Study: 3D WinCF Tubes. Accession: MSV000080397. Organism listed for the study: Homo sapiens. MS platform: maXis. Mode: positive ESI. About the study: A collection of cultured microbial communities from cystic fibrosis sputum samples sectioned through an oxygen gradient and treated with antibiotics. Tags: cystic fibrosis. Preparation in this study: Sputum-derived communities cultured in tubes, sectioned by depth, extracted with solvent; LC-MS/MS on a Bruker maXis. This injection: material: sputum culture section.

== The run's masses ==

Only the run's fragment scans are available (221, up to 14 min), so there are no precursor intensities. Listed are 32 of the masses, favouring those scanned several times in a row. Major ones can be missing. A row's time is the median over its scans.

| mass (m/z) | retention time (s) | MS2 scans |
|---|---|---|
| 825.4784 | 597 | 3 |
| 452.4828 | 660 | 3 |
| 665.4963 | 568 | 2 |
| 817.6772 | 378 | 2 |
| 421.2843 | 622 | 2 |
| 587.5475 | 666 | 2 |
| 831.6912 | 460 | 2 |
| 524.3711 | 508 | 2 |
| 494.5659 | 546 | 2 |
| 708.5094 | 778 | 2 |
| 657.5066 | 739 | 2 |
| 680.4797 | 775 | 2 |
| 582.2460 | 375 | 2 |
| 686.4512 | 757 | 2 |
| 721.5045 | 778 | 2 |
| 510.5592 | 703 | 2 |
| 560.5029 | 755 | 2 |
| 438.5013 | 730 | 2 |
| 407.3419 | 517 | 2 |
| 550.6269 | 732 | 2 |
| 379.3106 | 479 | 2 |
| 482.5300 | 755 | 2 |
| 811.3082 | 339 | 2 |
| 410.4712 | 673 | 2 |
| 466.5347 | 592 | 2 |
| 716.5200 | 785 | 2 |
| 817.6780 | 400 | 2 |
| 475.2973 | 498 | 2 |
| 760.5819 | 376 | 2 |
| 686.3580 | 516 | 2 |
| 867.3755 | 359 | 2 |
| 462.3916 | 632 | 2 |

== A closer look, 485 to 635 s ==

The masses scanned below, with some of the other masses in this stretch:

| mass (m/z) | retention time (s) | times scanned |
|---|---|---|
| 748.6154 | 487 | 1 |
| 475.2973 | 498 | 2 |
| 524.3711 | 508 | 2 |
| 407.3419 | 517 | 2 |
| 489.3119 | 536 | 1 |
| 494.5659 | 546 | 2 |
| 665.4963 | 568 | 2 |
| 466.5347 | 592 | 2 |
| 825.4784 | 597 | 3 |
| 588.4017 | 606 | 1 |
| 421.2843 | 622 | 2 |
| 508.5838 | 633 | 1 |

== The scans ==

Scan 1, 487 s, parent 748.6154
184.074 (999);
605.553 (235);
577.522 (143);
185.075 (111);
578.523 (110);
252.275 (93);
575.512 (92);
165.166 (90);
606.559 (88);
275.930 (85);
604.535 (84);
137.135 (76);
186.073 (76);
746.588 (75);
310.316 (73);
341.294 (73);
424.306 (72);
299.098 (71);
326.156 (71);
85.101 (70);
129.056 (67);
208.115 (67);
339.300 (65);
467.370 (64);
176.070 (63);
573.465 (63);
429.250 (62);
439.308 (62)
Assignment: A weak lead: PC O-34:0, C42H86NO7P, [M+H]+. A better scan would help confirm this. Estimated probability 0.66.
Fragment ions:
  606.559 C35H77NO4P+
  605.553 C39H73O4+
  604.535 C35H75NO4P+
  578.523 C33H73NO4P+
  575.512 C34H72O4P+
  573.465 C33H66O5P+
  176.070 C10H10NO2+
  85.101 C6H13+

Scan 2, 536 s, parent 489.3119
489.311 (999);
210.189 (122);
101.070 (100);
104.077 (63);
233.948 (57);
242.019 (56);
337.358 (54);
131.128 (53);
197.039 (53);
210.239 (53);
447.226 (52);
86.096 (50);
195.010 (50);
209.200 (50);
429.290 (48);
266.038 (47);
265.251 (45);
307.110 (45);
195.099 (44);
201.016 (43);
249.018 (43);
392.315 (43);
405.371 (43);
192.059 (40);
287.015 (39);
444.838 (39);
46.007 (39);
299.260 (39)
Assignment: Precursor loses C2H4O2 to 429.290. Small ions: 131.128 C5H15N4+, 101.070 C4H9N2O+, 86.096 C5H12N+. No formula scored well. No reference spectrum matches.

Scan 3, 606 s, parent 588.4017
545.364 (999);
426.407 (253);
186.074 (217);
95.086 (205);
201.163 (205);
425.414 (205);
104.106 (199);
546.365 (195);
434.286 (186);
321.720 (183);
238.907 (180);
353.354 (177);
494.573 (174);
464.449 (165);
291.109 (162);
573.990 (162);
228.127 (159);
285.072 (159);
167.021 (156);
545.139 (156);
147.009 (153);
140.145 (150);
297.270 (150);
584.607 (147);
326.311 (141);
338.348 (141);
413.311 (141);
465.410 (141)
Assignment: Tentative composition C29H60NNaO7P+. Another ion of the same compound would help confirm this.

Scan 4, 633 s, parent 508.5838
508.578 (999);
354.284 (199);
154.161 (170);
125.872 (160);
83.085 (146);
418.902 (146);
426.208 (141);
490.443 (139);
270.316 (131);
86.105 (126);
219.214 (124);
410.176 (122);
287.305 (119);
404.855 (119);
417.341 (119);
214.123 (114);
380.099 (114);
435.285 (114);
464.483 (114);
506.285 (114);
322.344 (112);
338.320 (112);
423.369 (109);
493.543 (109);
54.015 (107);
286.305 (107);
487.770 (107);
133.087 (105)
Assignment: Tentative composition C35H74N+. A better scan would help confirm this. Some main peaks are unassigned, so the spectrum may be mixed.

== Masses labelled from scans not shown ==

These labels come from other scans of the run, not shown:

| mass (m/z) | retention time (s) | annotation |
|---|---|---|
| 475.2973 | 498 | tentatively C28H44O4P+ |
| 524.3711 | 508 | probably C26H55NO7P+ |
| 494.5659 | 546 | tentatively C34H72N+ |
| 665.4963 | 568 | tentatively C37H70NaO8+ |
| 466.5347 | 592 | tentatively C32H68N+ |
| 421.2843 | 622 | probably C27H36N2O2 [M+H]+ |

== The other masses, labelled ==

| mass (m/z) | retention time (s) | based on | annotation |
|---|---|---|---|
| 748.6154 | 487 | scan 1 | tentatively PC O-34:0, C42H86NO7P [M+H]+ |
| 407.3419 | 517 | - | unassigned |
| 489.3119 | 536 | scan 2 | unassigned |
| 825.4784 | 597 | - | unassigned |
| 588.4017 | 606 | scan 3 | tentatively C29H60NNaO7P+ |
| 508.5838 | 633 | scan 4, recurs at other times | tentatively C35H74N+ (the spectrum may be mixed) (perhaps background, or a peak's tail) |